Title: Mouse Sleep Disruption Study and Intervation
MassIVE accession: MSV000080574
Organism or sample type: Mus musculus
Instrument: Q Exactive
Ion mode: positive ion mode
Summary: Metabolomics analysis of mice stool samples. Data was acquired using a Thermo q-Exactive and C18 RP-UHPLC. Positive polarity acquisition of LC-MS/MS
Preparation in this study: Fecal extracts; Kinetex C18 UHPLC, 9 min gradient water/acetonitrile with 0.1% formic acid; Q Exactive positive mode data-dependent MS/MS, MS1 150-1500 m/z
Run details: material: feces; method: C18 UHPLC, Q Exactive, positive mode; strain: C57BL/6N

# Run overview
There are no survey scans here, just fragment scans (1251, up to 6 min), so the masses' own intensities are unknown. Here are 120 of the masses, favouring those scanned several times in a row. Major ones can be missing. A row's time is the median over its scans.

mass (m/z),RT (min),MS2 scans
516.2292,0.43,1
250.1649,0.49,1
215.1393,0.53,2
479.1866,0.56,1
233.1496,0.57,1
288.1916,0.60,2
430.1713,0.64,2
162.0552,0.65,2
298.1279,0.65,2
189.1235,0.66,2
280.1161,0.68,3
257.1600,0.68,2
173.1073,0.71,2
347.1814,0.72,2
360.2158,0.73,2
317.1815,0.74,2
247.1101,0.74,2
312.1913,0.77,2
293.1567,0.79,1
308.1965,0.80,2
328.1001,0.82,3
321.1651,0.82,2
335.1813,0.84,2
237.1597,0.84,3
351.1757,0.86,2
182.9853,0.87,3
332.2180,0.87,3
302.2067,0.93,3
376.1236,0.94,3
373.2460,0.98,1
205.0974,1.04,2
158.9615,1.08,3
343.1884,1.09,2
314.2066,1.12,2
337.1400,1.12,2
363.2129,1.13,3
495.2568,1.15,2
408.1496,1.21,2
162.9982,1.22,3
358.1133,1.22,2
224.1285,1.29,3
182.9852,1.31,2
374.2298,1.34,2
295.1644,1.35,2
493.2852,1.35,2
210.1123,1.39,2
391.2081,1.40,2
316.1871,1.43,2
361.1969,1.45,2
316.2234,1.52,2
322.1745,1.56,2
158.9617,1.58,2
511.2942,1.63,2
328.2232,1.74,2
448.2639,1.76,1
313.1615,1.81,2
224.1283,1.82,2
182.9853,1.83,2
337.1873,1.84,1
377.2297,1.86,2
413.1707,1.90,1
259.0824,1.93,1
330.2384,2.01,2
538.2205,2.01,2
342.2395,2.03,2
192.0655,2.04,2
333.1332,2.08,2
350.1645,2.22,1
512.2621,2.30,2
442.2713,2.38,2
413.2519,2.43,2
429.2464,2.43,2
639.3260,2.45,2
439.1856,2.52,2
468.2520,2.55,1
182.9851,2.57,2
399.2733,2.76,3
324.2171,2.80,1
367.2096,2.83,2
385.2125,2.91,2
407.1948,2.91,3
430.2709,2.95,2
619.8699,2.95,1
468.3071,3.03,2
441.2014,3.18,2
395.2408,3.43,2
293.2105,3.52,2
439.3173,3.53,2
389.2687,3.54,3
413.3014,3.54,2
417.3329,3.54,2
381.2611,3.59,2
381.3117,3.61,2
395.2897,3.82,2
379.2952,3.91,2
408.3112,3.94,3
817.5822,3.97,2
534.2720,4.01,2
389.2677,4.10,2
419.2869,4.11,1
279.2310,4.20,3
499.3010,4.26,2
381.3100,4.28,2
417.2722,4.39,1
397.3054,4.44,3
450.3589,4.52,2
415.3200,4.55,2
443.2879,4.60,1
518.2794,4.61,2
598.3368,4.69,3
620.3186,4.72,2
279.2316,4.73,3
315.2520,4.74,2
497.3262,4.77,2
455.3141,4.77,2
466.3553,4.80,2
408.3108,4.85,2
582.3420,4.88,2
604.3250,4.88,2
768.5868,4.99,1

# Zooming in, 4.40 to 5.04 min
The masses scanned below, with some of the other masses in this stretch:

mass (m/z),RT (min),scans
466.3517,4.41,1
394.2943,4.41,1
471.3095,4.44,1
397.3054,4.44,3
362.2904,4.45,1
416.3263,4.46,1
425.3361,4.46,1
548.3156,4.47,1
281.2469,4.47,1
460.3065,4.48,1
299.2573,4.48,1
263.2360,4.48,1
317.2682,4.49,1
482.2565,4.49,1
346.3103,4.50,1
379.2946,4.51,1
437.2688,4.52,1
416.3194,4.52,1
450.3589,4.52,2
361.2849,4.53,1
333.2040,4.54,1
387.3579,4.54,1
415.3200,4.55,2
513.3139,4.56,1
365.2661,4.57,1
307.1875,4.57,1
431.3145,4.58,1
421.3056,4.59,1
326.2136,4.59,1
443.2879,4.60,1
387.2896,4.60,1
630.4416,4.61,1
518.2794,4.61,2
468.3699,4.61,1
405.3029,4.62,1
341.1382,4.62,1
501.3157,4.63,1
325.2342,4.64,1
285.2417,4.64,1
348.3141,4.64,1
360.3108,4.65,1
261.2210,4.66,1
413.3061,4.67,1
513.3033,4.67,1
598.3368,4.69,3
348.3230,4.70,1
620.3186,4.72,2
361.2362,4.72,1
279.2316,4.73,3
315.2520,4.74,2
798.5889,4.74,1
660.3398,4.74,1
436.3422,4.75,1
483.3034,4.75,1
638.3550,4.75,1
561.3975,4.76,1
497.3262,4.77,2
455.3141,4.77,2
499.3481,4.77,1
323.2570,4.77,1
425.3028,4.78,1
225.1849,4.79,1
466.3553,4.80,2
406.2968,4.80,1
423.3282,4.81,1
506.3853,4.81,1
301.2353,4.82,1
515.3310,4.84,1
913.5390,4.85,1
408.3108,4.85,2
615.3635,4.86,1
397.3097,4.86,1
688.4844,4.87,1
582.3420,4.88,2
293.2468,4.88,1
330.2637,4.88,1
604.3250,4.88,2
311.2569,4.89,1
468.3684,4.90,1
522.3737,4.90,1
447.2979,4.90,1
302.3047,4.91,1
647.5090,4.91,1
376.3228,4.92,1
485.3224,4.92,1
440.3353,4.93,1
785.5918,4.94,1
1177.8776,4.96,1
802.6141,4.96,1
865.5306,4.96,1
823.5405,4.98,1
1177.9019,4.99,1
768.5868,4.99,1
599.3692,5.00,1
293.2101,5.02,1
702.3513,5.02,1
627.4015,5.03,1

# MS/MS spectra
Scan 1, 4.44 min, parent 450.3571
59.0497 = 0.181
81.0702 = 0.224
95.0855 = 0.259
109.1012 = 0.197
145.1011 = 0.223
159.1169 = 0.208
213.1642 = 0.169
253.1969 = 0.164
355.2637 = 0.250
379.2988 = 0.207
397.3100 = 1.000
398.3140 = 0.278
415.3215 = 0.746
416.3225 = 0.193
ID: Ion C27H48NO4+, likely [M+NH4]+ of C27H44O4; structure open. (p = 0.88). Likely class: Steroids and steroid derivatives.
Peak formulas, by exact mass:
  m/z 59.0497 C3H7O+
  m/z 81.0702 C6H9+
  m/z 95.0855 C7H11+
  m/z 109.1012 C8H13+
  m/z 145.1011 C11H13+
  m/z 159.1169 C12H15+
  m/z 213.1642 C16H21+
  m/z 355.2637 C24H35O2+
  m/z 379.2988 C27H39O+
  m/z 397.3100 C27H41O2+ (loss of 2 H2O + NH3)
  m/z 415.3215 C27H43O3+ (loss of H2O + NH3)
Structure candidates for C27H44O4 [M+NH4]+, most likely first:
  17% 3beta,7alpha-Dihydroxy-5-cholestenoate, CC(CCCC(C)C1CCC2C3C(O)C=C4CC(O)CCC4(C)C3CCC12C)C(=O)O
  3% CC(CCCC(C)C1CCC2C3=CCC4CC(O)CCC4(C)C3CC(O)C21C)C(=O)O (in silico)
  80% something else

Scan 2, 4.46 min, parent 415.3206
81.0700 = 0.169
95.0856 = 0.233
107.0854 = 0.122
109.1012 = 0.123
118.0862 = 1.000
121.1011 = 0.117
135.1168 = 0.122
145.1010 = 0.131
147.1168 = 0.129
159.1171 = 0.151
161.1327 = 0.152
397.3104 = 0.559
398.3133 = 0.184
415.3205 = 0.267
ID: Elutes with scan 1, and together they fit one molecule, C27H44O4, as [M+NH4]+ there and [M+H-H2O]+ here. The ion is then C27H43O3+.
Peak formulas, by exact mass:
  m/z 81.0700 C6H9+
  m/z 95.0856 C7H11+
  m/z 107.0854 C8H11+
  m/z 109.1012 C8H13+
  m/z 121.1011 C9H13+
  m/z 135.1168 C10H15+
  m/z 145.1010 C11H13+
  m/z 147.1168 C11H15+
  m/z 159.1171 C12H15+
  m/z 161.1327 C12H17+
  m/z 397.3104 C27H41O2+ (loss of H2O)
  m/z 415.3205 C27H43O3+ precursor

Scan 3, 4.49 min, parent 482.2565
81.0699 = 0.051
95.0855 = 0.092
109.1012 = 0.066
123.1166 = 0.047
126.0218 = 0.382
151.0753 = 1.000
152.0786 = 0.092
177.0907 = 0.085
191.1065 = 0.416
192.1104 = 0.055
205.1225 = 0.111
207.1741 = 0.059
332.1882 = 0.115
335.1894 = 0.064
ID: Ion C25H40NO6S+, likely [M+H]+ of C25H39NO6S; structure open. (p = 0.85).
Peak formulas, by exact mass:
  m/z 81.0699 C6H9+
  m/z 95.0855 C7H11+
  m/z 109.1012 C8H13+
  m/z 123.1166 C9H15+
  m/z 126.0218 C2H8NO3S+
  m/z 151.0753 C9H11O2+
  m/z 177.0907 C11H13O2+
  m/z 191.1065 C12H15O2+
  m/z 205.1225 C13H17O2+
  m/z 207.1741 C14H23O+
  m/z 332.1882 C16H30NO4S+ (loss of C9H10O2)
  m/z 335.1894 C16H31O5S+ (loss of C9H9NO)
Structure candidates for C25H39NO6S [M+H]+, most likely first:
  16% CC(=CCCC1(C)CCc2cc(O)c(C)c(C)c2O1)CCCC(C)C(=O)NCCS(=O)(=O)O (in silico)
  84% something else

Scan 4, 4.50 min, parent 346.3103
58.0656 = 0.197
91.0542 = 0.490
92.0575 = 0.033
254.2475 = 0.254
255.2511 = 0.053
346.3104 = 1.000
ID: [M]+ of C23H40NO; a weak lead is CC(=O)CCCCCCCCCCCC[N+](C)(C)Cc1ccccc1 or something close to it. (p = 0.61).
Peak formulas, by exact mass:
  m/z 58.0656 C3H8N+
  m/z 91.0542 C7H7+
  m/z 254.2475 C16H32NO+ (loss of C7H8)
  m/z 346.3104 C23H40NO+ precursor

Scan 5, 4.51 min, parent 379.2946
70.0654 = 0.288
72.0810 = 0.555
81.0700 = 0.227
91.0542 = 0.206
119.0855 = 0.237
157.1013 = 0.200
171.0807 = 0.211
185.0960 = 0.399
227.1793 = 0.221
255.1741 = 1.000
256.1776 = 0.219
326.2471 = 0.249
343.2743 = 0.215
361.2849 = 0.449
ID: Ion C22H39N2O3+, likely [M+H]+ of C22H38N2O3; structure open. (p = 0.87).
Peak formulas, by exact mass:
  m/z 70.0654 C4H8N+
  m/z 72.0810 C4H10N+
  m/z 81.0700 C6H9+
  m/z 91.0542 C7H7+
  m/z 119.0855 C9H11+
  m/z 157.1013 C12H13+
  m/z 171.0807 C12H11O+
  m/z 185.0960 C13H13O+
  m/z 326.2471 C22H32NO+ (loss of 2 H2O + NH3)
  m/z 343.2743 C22H35N2O+ (loss of 2 H2O)
  m/z 361.2849 C22H37N2O2+ (loss of H2O)

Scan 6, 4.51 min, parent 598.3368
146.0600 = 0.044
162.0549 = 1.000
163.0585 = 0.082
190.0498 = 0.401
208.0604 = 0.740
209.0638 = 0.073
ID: Tentative formulas, best first: C31H52NO8S+, score 0.10.

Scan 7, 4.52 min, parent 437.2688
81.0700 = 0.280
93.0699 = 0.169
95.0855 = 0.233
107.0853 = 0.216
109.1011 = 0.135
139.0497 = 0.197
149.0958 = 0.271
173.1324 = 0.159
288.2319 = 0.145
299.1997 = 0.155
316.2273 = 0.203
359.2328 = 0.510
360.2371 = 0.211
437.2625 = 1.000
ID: Fragments with one fitting formula: 173.1324 C13H17+, 139.0497 C6H7N2O2+, 109.1011 C8H13+, 107.0853 C8H11+, 95.0855 C7H11+, 93.0699 C7H9+, 81.0700 C6H9+.

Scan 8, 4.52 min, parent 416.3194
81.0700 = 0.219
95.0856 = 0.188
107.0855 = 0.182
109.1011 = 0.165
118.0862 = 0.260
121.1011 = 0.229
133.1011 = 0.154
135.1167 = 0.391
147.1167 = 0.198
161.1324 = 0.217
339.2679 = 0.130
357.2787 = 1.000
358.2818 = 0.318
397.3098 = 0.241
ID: Fragments with one fitting formula: 161.1324 C12H17+, 147.1167 C11H15+, 135.1167 C10H15+, 133.1011 C10H13+, 121.1011 C9H13+, 118.0862 C5H12NO2+, 109.1011 C8H13+, 107.0855 C8H11+, 95.0856 C7H11+, 81.0700 C6H9+.

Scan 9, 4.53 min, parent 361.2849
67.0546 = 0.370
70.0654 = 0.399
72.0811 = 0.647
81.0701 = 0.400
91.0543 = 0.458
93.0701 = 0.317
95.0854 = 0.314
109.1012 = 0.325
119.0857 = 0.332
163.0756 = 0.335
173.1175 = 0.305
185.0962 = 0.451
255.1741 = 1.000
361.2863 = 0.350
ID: Appears at about the same time as scan 5, and the two masses fit one molecule, C22H38N2O3, as [M+H]+ there and [M+H-H2O]+ here. Going by this scan only: Tentative formulas, best first: C22H37N2O2+, score 0.85. The first would be C22H36N2O2 as [M+H]+. Under C22H37N2O2+: fragments: 185.0962 C13H13O+, 163.0756 C10H11O2+, 119.0857 C9H11+, 109.1012 C8H13+, 95.0854 C7H11+, 93.0701 C7H9+, 91.0543 C7H7+, 81.0701 C6H9+, 72.0811 C4H10N+, 70.0654 C4H8N+, 67.0546 C5H7+.

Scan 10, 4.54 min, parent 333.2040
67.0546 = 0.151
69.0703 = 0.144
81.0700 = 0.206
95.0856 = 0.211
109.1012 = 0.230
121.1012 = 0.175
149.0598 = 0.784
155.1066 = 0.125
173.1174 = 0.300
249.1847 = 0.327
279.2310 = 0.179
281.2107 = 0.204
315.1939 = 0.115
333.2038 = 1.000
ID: Ion C18H30NaO4+, likely [M+Na]+ of C18H30O4; structure open. (p = 0.73).
Peak formulas, by exact mass:
  m/z 67.0546 C5H7+
  m/z 69.0703 C5H9+
  m/z 81.0700 C6H9+
  m/z 95.0856 C7H11+
  m/z 109.1012 C8H13+
  m/z 121.1012 C9H13+
  m/z 149.0598 C9H9O2+
  m/z 155.1066 C9H15O2+ (loss of C9H15NaO2)
  m/z 173.1174 C9H17O3+ (loss of C9H13NaO)
  m/z 249.1847 C16H25O2+ (loss of C2H5NaO2)
  m/z 315.1939 C18H28NaO3+ (loss of H2O)
  m/z 333.2038 C18H30NaO4+ precursor

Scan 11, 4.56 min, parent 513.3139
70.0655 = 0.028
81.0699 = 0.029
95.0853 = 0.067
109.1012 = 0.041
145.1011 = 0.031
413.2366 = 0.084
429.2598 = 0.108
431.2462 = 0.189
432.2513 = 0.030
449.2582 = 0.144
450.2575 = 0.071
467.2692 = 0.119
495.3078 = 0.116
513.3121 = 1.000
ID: Fragments with one fitting formula: 145.1011 C11H13+, 109.1012 C8H13+, 95.0853 C7H11+, 81.0699 C6H9+, 70.0655 C4H8N+. Commonly read as 70.0655 (proline immonium), though other structures fit.

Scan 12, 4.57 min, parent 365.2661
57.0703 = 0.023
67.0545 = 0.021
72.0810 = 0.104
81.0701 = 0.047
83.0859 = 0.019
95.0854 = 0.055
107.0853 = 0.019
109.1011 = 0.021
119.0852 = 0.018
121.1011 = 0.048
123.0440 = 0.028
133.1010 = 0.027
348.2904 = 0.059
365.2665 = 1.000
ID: Ion formula probably C22H37O4+. A better scan would help confirm this. (p = 0.84).
Peak formulas, by exact mass:
  m/z 57.0703 C4H9+
  m/z 67.0545 C5H7+
  m/z 81.0701 C6H9+
  m/z 83.0859 C6H11+
  m/z 95.0854 C7H11+
  m/z 107.0853 C8H11+
  m/z 109.1011 C8H13+
  m/z 119.0852 C9H11+
  m/z 121.1011 C9H13+
  m/z 123.0440 C7H7O2+
  m/z 133.1010 C10H13+
  m/z 365.2665 C22H37O4+ precursor

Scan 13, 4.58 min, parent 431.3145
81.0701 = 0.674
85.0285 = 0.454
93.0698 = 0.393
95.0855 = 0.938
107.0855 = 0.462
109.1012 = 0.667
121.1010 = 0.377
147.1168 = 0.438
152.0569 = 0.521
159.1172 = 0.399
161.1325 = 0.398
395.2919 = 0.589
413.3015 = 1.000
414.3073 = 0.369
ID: Composition C27H43O4+; not identified further. (p = 1.00). Likely class: Steroids and steroid derivatives.
Peak formulas, by exact mass:
  m/z 81.0701 C6H9+
  m/z 85.0285 C4H5O2+
  m/z 93.0698 C7H9+
  m/z 95.0855 C7H11+
  m/z 107.0855 C8H11+
  m/z 109.1012 C8H13+
  m/z 121.1010 C9H13+
  m/z 147.1168 C11H15+
  m/z 159.1172 C12H15+
  m/z 161.1325 C12H17+
  m/z 395.2919 C27H39O2+ (loss of 2 H2O)

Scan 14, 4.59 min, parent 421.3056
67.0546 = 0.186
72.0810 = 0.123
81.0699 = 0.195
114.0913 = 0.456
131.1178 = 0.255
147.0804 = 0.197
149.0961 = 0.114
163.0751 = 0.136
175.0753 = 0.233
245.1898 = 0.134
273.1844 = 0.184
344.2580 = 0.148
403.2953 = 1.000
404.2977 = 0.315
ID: Ion C24H41N2O4+, likely [M+H]+ of C24H40N2O4; structure open. (p = 0.83).
Peak formulas, by exact mass:
  m/z 67.0546 C5H7+
  m/z 72.0810 C4H10N+
  m/z 81.0699 C6H9+
  m/z 114.0913 C6H12NO+
  m/z 131.1178 C6H15N2O+
  m/z 147.0804 C10H11O+
  m/z 149.0961 C10H13O+
  m/z 163.0751 C10H11O2+
  m/z 175.0753 C11H11O2+
  m/z 245.1898 C17H25O+ (loss of C7H16N2O3)
  m/z 273.1844 C18H25O2+ (loss of C6H16N2O2)
  m/z 344.2580 C22H34NO2+ (loss of C2H7NO2)
  m/z 403.2953 C24H39N2O3+ (loss of H2O)

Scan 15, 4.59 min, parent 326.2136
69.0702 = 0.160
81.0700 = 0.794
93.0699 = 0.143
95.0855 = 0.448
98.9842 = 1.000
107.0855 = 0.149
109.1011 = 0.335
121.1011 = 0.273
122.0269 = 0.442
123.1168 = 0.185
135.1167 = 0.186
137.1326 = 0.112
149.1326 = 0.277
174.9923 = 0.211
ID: Composition C18H32NO2S+; not identified further. (p = 1.00). Likely class: Prenol lipids.
Peak formulas, by exact mass:
  m/z 69.0702 C5H9+
  m/z 81.0700 C6H9+
  m/z 93.0699 C7H9+
  m/z 95.0855 C7H11+
  m/z 107.0855 C8H11+
  m/z 109.1011 C8H13+
  m/z 121.1011 C9H13+
  m/z 122.0269 C3H8NO2S+
  m/z 123.1168 C9H15+
  m/z 135.1167 C10H15+ (loss of C8H17NO2S)
  m/z 137.1326 C10H17+ (loss of C8H15NO2S)
  m/z 149.1326 C11H17+ (loss of C7H15NO2S)

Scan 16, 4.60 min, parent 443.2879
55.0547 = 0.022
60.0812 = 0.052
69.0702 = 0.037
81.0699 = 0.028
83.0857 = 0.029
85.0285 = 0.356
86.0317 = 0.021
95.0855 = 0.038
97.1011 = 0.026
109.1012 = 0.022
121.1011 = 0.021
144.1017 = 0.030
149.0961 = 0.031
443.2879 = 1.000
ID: Elutes with scan 14, and together they fit one molecule, C24H40N2O4, as [M+H]+ there and [M+Na]+ here. That would make the ion C24H40N2NaO4+.
Peak formulas, by exact mass:
  m/z 55.0547 C4H7+
  m/z 60.0812 C3H10N+
  m/z 69.0702 C5H9+
  m/z 81.0699 C6H9+
  m/z 83.0857 C6H11+
  m/z 85.0285 C4H5O2+
  m/z 95.0855 C7H11+
  m/z 97.1011 C7H13+
  m/z 109.1012 C8H13+
  m/z 121.1011 C9H13+
  m/z 144.1017 C7H14NO2+
  m/z 149.0961 C10H13O+
  m/z 443.2879 C24H40N2NaO4+ precursor

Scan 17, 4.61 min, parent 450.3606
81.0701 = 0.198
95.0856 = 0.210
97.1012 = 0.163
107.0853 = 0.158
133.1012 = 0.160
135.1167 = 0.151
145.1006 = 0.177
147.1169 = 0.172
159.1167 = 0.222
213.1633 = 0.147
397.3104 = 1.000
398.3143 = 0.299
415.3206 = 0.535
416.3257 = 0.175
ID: Ion C27H48NO4+, likely [M+NH4]+ of C27H44O4; structure open. (p = 0.88).
Peak formulas, by exact mass:
  m/z 81.0701 C6H9+
  m/z 95.0856 C7H11+
  m/z 97.1012 C7H13+
  m/z 107.0853 C8H11+
  m/z 133.1012 C10H13+
  m/z 135.1167 C10H15+
  m/z 145.1006 C11H13+
  m/z 147.1169 C11H15+
  m/z 159.1167 C12H15+
  m/z 213.1633 C16H21+
  m/z 397.3104 C27H41O2+ (loss of 2 H2O + NH3)
  m/z 415.3206 C27H43O3+ (loss of H2O + NH3)
Structure candidates for C27H44O4 [M+NH4]+, most likely first:
  17% 3beta,7alpha-Dihydroxy-5-cholestenoate, CC(CCCC(C)C1CCC2C3C(O)C=C4CC(O)CCC4(C)C3CCC12C)C(=O)O
  3% CC(CCCC(C)C1CCC2C3=CCC4CC(O)CCC4(C)C3CC(O)C21C)C(=O)O (in silico)
  80% something else

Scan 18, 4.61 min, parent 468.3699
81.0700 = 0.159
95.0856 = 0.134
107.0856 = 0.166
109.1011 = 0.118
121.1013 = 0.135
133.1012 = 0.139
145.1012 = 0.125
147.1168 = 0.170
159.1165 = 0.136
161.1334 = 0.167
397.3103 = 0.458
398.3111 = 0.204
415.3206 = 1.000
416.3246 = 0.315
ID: [M+NH4]+ of C27H46O5, probably trihydroxycholestanoic acid, CC(CCCC(C)C1CCC2C3C(O)CC4CC(O)CCC4(C)C3CC(O)C12C)C(=O)O. (p = 0.74).
Peak formulas, by exact mass:
  m/z 81.0700 C6H9+
  m/z 95.0856 C7H11+
  m/z 107.0856 C8H11+
  m/z 109.1011 C8H13+
  m/z 121.1013 C9H13+
  m/z 133.1012 C10H13+
  m/z 145.1012 C11H13+
  m/z 147.1168 C11H15+
  m/z 159.1165 C12H15+
  m/z 161.1334 C12H17+
  m/z 397.3103 C27H41O2+
  m/z 415.3206 C27H43O3+ (loss of 2 H2O + NH3)
Structure candidates for C27H46O5 [M+NH4]+, most likely first:
  74% trihydroxycholestanoic acid, CC(CCCC(C)C1CCC2C3C(O)CC4CC(O)CCC4(C)C3CC(O)C12C)C(=O)O
  3% CC(CCCC(C)C1CC(O)C2C3C(O)CC4CC(O)CCC4(C)C3CCC12C)C(=O)O
  23% something else

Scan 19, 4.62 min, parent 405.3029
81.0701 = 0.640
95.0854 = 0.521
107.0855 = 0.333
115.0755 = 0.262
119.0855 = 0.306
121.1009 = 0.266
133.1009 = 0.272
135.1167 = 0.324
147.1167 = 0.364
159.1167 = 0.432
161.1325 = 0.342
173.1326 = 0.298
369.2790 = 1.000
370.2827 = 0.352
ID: Fragments with one fitting formula: 173.1326 C13H17+, 161.1325 C12H17+, 159.1167 C12H15+, 147.1167 C11H15+, 135.1167 C10H15+, 133.1009 C10H13+, 121.1009 C9H13+, 119.0855 C9H11+, 107.0855 C8H11+, 95.0854 C7H11+, 81.0701 C6H9+.

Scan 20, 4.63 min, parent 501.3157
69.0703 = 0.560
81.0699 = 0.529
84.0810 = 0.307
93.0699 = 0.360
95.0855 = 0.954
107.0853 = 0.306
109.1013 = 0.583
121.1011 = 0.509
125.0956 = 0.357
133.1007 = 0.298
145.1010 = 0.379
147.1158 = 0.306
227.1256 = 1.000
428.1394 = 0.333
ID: Fragments with one fitting formula: 145.1010 C11H13+, 133.1007 C10H13+, 121.1011 C9H13+, 109.1013 C8H13+, 107.0853 C8H11+, 95.0855 C7H11+, 93.0699 C7H9+, 84.0810 C5H10N+, 81.0699 C6H9+, 69.0703 C5H9+. Commonly read as 84.0810 (lysine or pipecolate immonium), though other structures fit.

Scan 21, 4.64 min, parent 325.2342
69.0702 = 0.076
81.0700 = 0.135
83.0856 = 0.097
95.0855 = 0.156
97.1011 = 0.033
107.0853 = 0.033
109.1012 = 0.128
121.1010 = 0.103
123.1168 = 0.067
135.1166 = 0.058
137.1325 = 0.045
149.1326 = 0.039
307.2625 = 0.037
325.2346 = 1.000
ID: Ion formula probably C17H34NaO4+. (p = 0.76).
Peak formulas, by exact mass:
  m/z 69.0702 C5H9+
  m/z 81.0700 C6H9+
  m/z 83.0856 C6H11+
  m/z 95.0855 C7H11+
  m/z 97.1011 C7H13+
  m/z 107.0853 C8H11+
  m/z 109.1012 C8H13+
  m/z 121.1010 C9H13+
  m/z 123.1168 C9H15+
  m/z 135.1166 C10H15+
  m/z 137.1325 C10H17+
  m/z 149.1326 C11H17+
  m/z 325.2346 C17H34NaO4+ precursor

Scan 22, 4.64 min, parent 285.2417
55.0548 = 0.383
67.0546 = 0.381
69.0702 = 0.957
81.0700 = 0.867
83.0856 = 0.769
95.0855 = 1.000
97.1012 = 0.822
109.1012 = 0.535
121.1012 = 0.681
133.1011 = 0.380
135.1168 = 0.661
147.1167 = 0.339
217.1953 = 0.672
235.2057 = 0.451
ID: Composition C17H33O3+; not identified further. (p = 1.00).
Peak formulas, by exact mass:
  m/z 55.0548 C4H7+
  m/z 67.0546 C5H7+
  m/z 69.0702 C5H9+
  m/z 81.0700 C6H9+
  m/z 83.0856 C6H11+
  m/z 95.0855 C7H11+ (loss of C10H22O3)
  m/z 97.1012 C7H13+ (loss of C10H20O3)
  m/z 109.1012 C8H13+ (loss of C9H20O3)
  m/z 121.1012 C9H13+
  m/z 133.1011 C10H13+
  m/z 135.1168 C10H15+
  m/z 147.1167 C11H15+
  m/z 217.1953 C16H25+
  m/z 235.2057 C16H27O+

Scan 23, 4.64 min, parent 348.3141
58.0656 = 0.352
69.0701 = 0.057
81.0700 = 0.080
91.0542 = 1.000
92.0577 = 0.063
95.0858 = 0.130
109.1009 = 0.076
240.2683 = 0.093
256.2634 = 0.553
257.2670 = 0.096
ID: Fragments with one fitting formula: 109.1009 C8H13+, 95.0858 C7H11+, 91.0542 C7H7+, 81.0700 C6H9+, 69.0701 C5H9+, 58.0656 C3H8N+. Commonly read as 91.0542 (benzyl or tropylium), though other structures fit.

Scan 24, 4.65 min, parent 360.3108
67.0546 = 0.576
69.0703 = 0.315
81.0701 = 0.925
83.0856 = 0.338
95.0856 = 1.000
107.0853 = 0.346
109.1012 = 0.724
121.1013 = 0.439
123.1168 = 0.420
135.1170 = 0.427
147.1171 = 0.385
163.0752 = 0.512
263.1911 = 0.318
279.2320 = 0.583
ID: Ion C20H42NO4+, likely [M+NH4]+ of C20H38O4; structure open. (p = 0.83).
Peak formulas, by exact mass:
  m/z 67.0546 C5H7+
  m/z 69.0703 C5H9+
  m/z 81.0701 C6H9+
  m/z 83.0856 C6H11+
  m/z 95.0856 C7H11+
  m/z 107.0853 C8H11+
  m/z 109.1012 C8H13+
  m/z 121.1013 C9H13+
  m/z 123.1168 C9H15+
  m/z 135.1170 C10H15+
  m/z 147.1171 C11H15+
  m/z 279.2320 C18H31O2+

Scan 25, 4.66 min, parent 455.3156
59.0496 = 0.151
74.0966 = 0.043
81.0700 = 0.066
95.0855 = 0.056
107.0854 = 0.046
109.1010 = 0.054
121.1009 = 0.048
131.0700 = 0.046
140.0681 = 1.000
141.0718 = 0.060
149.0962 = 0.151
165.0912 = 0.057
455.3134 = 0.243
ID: Ion formula probably C29H43O4+. A better scan would help confirm this. Much of the strong signal is not assigned to this ion.

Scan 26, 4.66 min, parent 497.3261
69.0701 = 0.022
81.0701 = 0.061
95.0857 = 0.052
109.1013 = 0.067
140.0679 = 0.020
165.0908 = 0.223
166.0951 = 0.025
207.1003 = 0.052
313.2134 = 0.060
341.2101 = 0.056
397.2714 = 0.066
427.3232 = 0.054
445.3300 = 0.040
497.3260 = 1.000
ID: Ion formula probably C29H46NaO5+. A better scan would help confirm this. (p = 0.70).
Peak formulas, by exact mass:
  m/z 69.0701 C5H9+
  m/z 81.0701 C6H9+
  m/z 95.0857 C7H11+
  m/z 109.1013 C8H13+
  m/z 165.0908 C10H13O2+
  m/z 313.2134 C19H30NaO2+ (loss of C10H16O3)
  m/z 427.3232 C28H43O3+ (loss of CH3NaO2)
  m/z 497.3260 C29H46NaO5+ precursor

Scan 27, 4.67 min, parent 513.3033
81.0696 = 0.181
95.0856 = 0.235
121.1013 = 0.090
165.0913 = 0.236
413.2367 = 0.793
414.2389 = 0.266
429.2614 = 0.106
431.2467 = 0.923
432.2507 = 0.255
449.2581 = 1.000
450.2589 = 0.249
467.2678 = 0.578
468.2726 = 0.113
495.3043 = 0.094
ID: Fragments with one fitting formula: 121.1013 C9H13+, 95.0856 C7H11+, 81.0696 C6H9+.

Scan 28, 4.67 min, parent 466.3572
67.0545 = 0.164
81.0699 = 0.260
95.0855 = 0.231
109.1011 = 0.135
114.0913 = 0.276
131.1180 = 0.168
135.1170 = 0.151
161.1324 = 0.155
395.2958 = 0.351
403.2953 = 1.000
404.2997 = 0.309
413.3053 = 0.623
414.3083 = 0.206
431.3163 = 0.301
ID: Fragments with one fitting formula: 161.1324 C12H17+, 135.1170 C10H15+, 109.1011 C8H13+, 95.0855 C7H11+, 81.0699 C6H9+, 67.0545 C5H7+.

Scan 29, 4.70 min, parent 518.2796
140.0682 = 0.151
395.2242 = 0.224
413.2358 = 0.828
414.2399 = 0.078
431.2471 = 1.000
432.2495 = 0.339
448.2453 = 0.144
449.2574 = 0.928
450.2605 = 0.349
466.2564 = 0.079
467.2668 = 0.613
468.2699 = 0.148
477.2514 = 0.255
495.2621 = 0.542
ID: No confident match or formula.

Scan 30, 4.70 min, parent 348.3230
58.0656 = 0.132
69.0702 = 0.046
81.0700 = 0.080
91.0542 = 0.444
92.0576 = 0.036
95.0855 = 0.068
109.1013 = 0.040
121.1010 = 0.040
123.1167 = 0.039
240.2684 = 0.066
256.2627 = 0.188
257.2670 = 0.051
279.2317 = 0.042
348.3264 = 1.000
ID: Ion formula probably C23H42NO+. (p = 0.80).
Peak formulas, by exact mass:
  m/z 58.0656 C3H8N+
  m/z 69.0702 C5H9+
  m/z 81.0700 C6H9+
  m/z 91.0542 C7H7+
  m/z 95.0855 C7H11+
  m/z 109.1013 C8H13+
  m/z 121.1010 C9H13+
  m/z 123.1167 C9H15+
  m/z 240.2684 C16H34N+ (loss of C7H8O)
  m/z 256.2627 C16H34NO+ (loss of C7H8)
  m/z 348.3264 C23H42NO+ precursor

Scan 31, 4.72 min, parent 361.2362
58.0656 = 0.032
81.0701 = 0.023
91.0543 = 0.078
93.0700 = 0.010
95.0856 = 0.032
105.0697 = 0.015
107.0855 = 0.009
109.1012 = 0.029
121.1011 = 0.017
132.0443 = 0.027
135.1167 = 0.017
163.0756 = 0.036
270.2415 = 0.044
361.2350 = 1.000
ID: Ion formula probably C20H34NaO4+. A better scan would help confirm this. (p = 0.74).
Peak formulas, by exact mass:
  m/z 81.0701 C6H9+
  m/z 91.0543 C7H7+
  m/z 93.0700 C7H9+
  m/z 95.0856 C7H11+
  m/z 105.0697 C8H9+
  m/z 107.0855 C8H11+
  m/z 109.1012 C8H13+
  m/z 121.1011 C9H13+
  m/z 135.1167 C10H15+
  m/z 163.0756 C10H11O2+
  m/z 361.2350 C20H34NaO4+ precursor

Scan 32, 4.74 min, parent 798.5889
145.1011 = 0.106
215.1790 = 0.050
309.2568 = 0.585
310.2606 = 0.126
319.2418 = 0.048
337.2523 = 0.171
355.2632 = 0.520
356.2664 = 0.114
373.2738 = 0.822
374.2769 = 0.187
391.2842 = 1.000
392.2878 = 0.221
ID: [2M+NH4]+ of C24H38O4; probably 12-Ketolithocholic acid, CC(CCC(=O)O)C1CCC2C3CCC4CC(O)CCC4(C)C3CC(=O)C12C or a near isomer. (p = 0.77). Likely class: Steroids and steroid derivatives. This ion alone may not settle the call.
Peak formulas, by exact mass:
  m/z 145.1011 C11H13+
  m/z 215.1790 C16H23+
  m/z 309.2568 C23H33+
  m/z 319.2418 C24H31+
  m/z 337.2523 C24H33O+
  m/z 355.2632 C24H35O2+
  m/z 373.2738 C24H37O3+
  m/z 391.2842 C24H39O4+

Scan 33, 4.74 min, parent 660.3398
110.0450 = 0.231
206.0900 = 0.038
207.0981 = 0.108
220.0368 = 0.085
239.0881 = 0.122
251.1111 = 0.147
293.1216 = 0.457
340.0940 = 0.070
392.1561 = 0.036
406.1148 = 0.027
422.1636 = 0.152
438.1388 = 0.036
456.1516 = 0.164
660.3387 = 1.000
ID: No confident match or formula.

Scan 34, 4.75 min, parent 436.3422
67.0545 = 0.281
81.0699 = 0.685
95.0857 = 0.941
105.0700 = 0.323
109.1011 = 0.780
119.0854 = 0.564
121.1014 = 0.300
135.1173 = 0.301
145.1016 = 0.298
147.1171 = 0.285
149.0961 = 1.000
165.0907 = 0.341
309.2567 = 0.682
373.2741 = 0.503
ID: Ion formula probably C26H46NO4+. (p = 0.67).
Peak formulas, by exact mass:
  m/z 67.0545 C5H7+
  m/z 81.0699 C6H9+
  m/z 95.0857 C7H11+
  m/z 105.0700 C8H9+
  m/z 109.1011 C8H13+
  m/z 119.0854 C9H11+
  m/z 121.1014 C9H13+
  m/z 135.1173 C10H15+
  m/z 145.1016 C11H13+
  m/z 147.1171 C11H15+
  m/z 149.0961 C10H13O+
  m/z 165.0907 C10H13O2+
  m/z 309.2567 C23H33+
  m/z 373.2741 C24H37O3+
Structure candidates for C26H42O4 [M+NH4]+, most likely first:
  12% CCOC(=O)CCC(C)C1CCC2C3CCC4CC(O)CCC4(C)C3CC(=O)C12C (in silico)
  88% something else

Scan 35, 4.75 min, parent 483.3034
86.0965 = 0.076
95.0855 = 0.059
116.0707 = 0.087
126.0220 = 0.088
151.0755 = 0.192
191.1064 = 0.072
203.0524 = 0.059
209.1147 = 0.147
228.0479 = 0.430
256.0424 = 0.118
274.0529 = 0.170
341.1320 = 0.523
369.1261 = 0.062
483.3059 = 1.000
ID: Fragments with one fitting formula: 116.0707 C5H10NO2+, 95.0855 C7H11+, 86.0965 C5H12N+.

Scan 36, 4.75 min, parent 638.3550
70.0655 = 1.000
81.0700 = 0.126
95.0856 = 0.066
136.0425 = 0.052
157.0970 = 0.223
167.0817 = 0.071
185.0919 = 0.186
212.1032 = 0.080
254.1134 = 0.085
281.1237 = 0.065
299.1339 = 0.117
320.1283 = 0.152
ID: Fragments with one fitting formula: 95.0856 C7H11+, 81.0700 C6H9+, 70.0655 C4H8N+. Commonly read as 70.0655 (proline immonium), though other structures fit.

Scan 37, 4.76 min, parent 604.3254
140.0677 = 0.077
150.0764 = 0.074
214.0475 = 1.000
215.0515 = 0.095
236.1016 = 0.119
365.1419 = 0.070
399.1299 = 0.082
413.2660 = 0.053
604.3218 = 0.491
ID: Ion C34H47NNaO7+, likely [M+Na]+ of C34H47NO7; structure open. A better scan would help confirm this. (p = 0.77).
Peak formulas, by exact mass:
  m/z 140.0677 C5H11NNaO2+
  m/z 150.0764 C5H12NO4+
  m/z 214.0475 C10H9NNaO3+
  m/z 604.3218 C34H47NNaO7+ precursor
Structure candidates for C34H47NO7 [M+Na]+, most likely first:
  12% CC(CCC(=O)O)C1CCC2C3C(O)CC4CC(OC(=O)CC5C(=O)Nc6ccccc65)CCC4(C)C3CC(O)C12C (in silico)
  88% something else

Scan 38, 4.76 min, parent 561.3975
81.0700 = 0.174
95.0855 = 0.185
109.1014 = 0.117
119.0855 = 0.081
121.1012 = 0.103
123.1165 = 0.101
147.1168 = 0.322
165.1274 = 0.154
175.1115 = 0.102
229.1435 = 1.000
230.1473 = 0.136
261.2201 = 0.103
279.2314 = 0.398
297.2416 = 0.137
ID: Ion C30H57O9+, likely [M+H]+ of C30H56O9; structure open. A better scan would help confirm this. (p = 0.88).
Peak formulas, by exact mass:
  m/z 81.0700 C6H9+
  m/z 95.0855 C7H11+
  m/z 109.1014 C8H13+
  m/z 119.0855 C9H11+
  m/z 121.1012 C9H13+
  m/z 123.1165 C9H15+
  m/z 147.1168 C11H15+
  m/z 165.1274 C11H17O+
  m/z 175.1115 C12H15O+
  m/z 229.1435 C12H21O4+
  m/z 261.2201 C18H29O+
  m/z 279.2314 C18H31O2+
  m/z 297.2416 C18H33O3+

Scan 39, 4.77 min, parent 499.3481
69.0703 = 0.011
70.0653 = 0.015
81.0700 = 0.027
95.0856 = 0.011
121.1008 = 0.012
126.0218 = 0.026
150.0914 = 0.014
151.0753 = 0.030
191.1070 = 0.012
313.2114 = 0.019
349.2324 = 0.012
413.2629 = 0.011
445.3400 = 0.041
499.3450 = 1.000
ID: Fragments with one fitting formula: 121.1008 C9H13+, 95.0856 C7H11+, 81.0700 C6H9+, 70.0653 C4H8N+, 69.0703 C5H9+. Commonly read as 70.0653 (proline immonium), though other structures fit.

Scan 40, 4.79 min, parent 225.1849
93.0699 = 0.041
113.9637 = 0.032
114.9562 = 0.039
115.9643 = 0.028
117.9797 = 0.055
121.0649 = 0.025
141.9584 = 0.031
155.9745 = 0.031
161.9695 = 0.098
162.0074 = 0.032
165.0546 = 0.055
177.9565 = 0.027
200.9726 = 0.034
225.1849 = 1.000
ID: Ion formula probably C14H25O2+. A better scan would help confirm this.

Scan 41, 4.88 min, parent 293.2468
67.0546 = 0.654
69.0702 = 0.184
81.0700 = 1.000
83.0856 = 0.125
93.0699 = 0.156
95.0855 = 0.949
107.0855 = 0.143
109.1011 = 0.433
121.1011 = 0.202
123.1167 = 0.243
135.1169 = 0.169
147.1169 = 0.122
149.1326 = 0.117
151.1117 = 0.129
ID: A weak lead: FA 18:3 methyl ester, C19H32O2, [M+H]+. (p = 0.59).
Peak formulas, by exact mass:
  m/z 67.0546 C5H7+
  m/z 69.0702 C5H9+
  m/z 81.0700 C6H9+
  m/z 83.0856 C6H11+
  m/z 93.0699 C7H9+
  m/z 95.0855 C7H11+ (loss of C12H22O2)
  m/z 107.0855 C8H11+ (loss of C11H22O2)
  m/z 109.1011 C8H13+ (loss of C11H20O2)
  m/z 121.1011 C9H13+ (loss of C10H20O2)
  m/z 123.1167 C9H15+ (loss of C10H18O2)
  m/z 135.1169 C10H15+ (loss of C9H18O2)
  m/z 147.1169 C11H15+ (loss of C8H18O2)
  m/z 149.1326 C11H17+ (loss of C8H16O2)
  m/z 151.1117 C10H15O+ (loss of C9H18O)

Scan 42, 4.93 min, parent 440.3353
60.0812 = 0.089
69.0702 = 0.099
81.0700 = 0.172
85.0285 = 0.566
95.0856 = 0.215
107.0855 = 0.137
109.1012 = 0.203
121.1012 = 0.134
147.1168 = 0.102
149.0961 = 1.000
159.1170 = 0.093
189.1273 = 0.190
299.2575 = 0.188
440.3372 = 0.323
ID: Fragments are those of a acylcarnitine. Mass fits CAR 18:2;O, C25H45NO5, as [M+H]+.
Peak formulas, by exact mass:
  m/z 60.0812 C3H10N+
  m/z 69.0702 C5H9+
  m/z 81.0700 C6H9+
  m/z 85.0285 C4H5O2+
  m/z 95.0856 C7H11+
  m/z 107.0855 C8H11+
  m/z 109.1012 C8H13+
  m/z 121.1012 C9H13+
  m/z 147.1168 C11H15+
  m/z 149.0961 C10H13O+
  m/z 159.1170 C12H15+
  m/z 189.1273 C13H17O+
  m/z 299.2575 C18H35O3+ (loss of C7H11NO2)
  m/z 440.3372 C25H46NO5+ precursor

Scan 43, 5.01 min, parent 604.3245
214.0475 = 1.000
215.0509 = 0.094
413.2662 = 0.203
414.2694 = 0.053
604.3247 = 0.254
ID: Ion formula probably C34H47NNaO7+. (p = 0.64).
Peak formulas, by exact mass:
  m/z 214.0475 C10H9NNaO3+
  m/z 604.3247 C34H47NNaO7+ precursor
Structure candidates for C34H47NO7 [M+Na]+, most likely first:
  23% CC(CCC(=O)O)C1CCC2C3C(O)CC4CC(OC(=O)CC5C(=O)Nc6ccccc65)CCC4(C)C3CC(O)C12C (in silico)
  77% something else

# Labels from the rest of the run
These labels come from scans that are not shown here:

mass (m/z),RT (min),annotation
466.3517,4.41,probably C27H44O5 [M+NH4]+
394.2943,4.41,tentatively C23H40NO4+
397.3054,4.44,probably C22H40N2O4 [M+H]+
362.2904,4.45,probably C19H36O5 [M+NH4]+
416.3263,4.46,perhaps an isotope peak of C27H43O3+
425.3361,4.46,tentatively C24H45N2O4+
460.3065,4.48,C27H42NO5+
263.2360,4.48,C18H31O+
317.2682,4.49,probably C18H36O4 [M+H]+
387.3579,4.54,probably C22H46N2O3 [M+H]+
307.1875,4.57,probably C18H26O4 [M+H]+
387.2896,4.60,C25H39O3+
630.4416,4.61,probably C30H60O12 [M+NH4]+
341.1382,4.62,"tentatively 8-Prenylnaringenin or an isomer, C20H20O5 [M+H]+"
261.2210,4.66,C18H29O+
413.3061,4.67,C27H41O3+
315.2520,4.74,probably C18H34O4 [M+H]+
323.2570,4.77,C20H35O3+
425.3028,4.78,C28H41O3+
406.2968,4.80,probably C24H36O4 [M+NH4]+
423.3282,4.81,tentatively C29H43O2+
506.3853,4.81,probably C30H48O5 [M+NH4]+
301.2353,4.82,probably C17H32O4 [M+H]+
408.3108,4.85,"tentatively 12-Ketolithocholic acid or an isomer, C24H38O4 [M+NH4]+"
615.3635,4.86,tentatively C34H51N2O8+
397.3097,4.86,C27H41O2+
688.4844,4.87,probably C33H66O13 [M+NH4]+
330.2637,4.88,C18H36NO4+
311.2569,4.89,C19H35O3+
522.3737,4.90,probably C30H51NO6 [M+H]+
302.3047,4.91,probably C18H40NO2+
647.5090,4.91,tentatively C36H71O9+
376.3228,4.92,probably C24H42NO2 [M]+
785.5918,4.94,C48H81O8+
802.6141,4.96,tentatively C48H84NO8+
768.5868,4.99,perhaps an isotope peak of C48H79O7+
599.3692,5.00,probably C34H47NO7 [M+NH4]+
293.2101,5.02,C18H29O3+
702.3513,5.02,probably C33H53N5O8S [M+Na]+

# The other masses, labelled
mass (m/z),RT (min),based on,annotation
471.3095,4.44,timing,probably [M+Na]+ of the molecule that gives 466.3517 (C27H44O5)
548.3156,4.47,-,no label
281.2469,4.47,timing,probably [M+H-2H2O]+ of the molecule that gives 317.2682 (C18H36O4)
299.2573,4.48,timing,probably [M+H-H2O]+ of the molecule that gives 317.2682 (C18H36O4)
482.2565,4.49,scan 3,probably C25H39NO6S [M+H]+
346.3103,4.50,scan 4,"tentatively CC(=O)CCCCCCCCCCCC[N+](C)(C)Cc1ccccc1 or an isomer, C23H40NO [M]+, usually a lab contaminant"
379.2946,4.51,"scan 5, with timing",probably [M+H-H2O]+ of the molecule that gives 397.3054 (C22H40N2O4)
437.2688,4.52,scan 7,no label
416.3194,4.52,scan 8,no label
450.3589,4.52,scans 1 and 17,probably C27H44O4 [M+NH4]+
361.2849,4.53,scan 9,no label
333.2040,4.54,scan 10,probably C18H30O4 [M+Na]+
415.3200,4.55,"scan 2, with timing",probably [M+H-2H2O]+ of the molecule that gives 468.3699 (likely trihydroxycholestanoic acid)
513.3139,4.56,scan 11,no label
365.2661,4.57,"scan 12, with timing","tentatively C22H37O4+, though it may just be [M+Na]+ of the molecule that gives 360.3108 (C20H38O4)"
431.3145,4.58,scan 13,C27H43O4+
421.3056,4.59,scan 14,probably C24H40N2O4 [M+H]+
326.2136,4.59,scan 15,C18H32NO2S+
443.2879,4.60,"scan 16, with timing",probably [M+Na]+ of the molecule that gives 421.3056 (C24H40N2O4)
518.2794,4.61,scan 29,no label
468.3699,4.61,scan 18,"likely trihydroxycholestanoic acid, C27H46O5 [M+NH4]+"
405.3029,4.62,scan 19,no label
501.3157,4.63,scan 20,no label
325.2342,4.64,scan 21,tentatively C17H34NaO4+
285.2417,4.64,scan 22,C17H33O3+
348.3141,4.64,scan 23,no label
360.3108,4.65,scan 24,probably C20H38O4 [M+NH4]+
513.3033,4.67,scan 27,no label
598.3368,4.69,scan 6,no label
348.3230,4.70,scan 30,tentatively C23H42NO+
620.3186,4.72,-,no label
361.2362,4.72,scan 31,tentatively C20H34NaO4+
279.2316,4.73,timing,probably [M+H-2H2O]+ of the molecule that gives 315.2520 (C18H34O4)
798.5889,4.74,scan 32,"likely 12-Ketolithocholic acid or an isomer, C24H38O4 [2M+NH4]+"
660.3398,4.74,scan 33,no label
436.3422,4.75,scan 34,tentatively C26H46NO4+
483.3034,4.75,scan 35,no label
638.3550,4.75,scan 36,no label
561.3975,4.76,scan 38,probably C30H56O9 [M+H]+
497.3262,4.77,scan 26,tentatively C29H46NaO5+
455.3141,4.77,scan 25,tentatively C29H43O4+ (the spectrum may be mixed)
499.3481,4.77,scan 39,no label
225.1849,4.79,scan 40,tentatively C14H25O2+
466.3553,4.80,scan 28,no label
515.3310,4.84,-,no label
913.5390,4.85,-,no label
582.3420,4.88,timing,probably [M+H]+ of the molecule that gives 604.3250 (C34H47NO7)
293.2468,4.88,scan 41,"tentatively FA 18:3 methyl ester, C19H32O2 [M+H]+"
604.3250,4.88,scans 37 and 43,probably C34H47NO7 [M+Na]+
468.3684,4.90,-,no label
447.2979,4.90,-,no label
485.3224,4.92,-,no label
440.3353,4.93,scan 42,"CAR 18:2;O, C25H45NO5 [M+H]+"
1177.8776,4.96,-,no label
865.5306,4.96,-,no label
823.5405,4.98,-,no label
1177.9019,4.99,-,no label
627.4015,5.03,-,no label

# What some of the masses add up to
- At 4.41 min, 2 masses probably come from one molecule, C27H44O5: 466.3517 [M+NH4]+ and 471.3095 [M+Na]+.
- At 4.44 min, 2 masses probably come from one molecule, C22H40N2O4: 397.3054 [M+H]+ and 379.2946 [M+H-H2O]+.
- At 4.49 min, 3 masses probably come from one molecule, C18H36O4: 317.2682 [M+H]+, 299.2573 [M+H-H2O]+ and 281.2469 [M+H-2H2O]+.
- At 4.59 min, 2 masses probably come from one molecule, C24H40N2O4: 421.3056 [M+H]+ and 443.2879 [M+Na]+.
- At 4.61 min, 2 masses probably come from one molecule, likely trihydroxycholestanoic acid (C27H46O5): 468.3699 [M+NH4]+ and 415.3200 [M+H-2H2O]+.
- At 4.74 min, 2 masses probably come from one molecule, C18H34O4: 315.2520 [M+H]+ and 279.2316 [M+H-2H2O]+.
- At 4.88 min, 2 masses probably come from one molecule, C34H47NO7: 604.3250 [M+Na]+ and 582.3420 [M+H]+.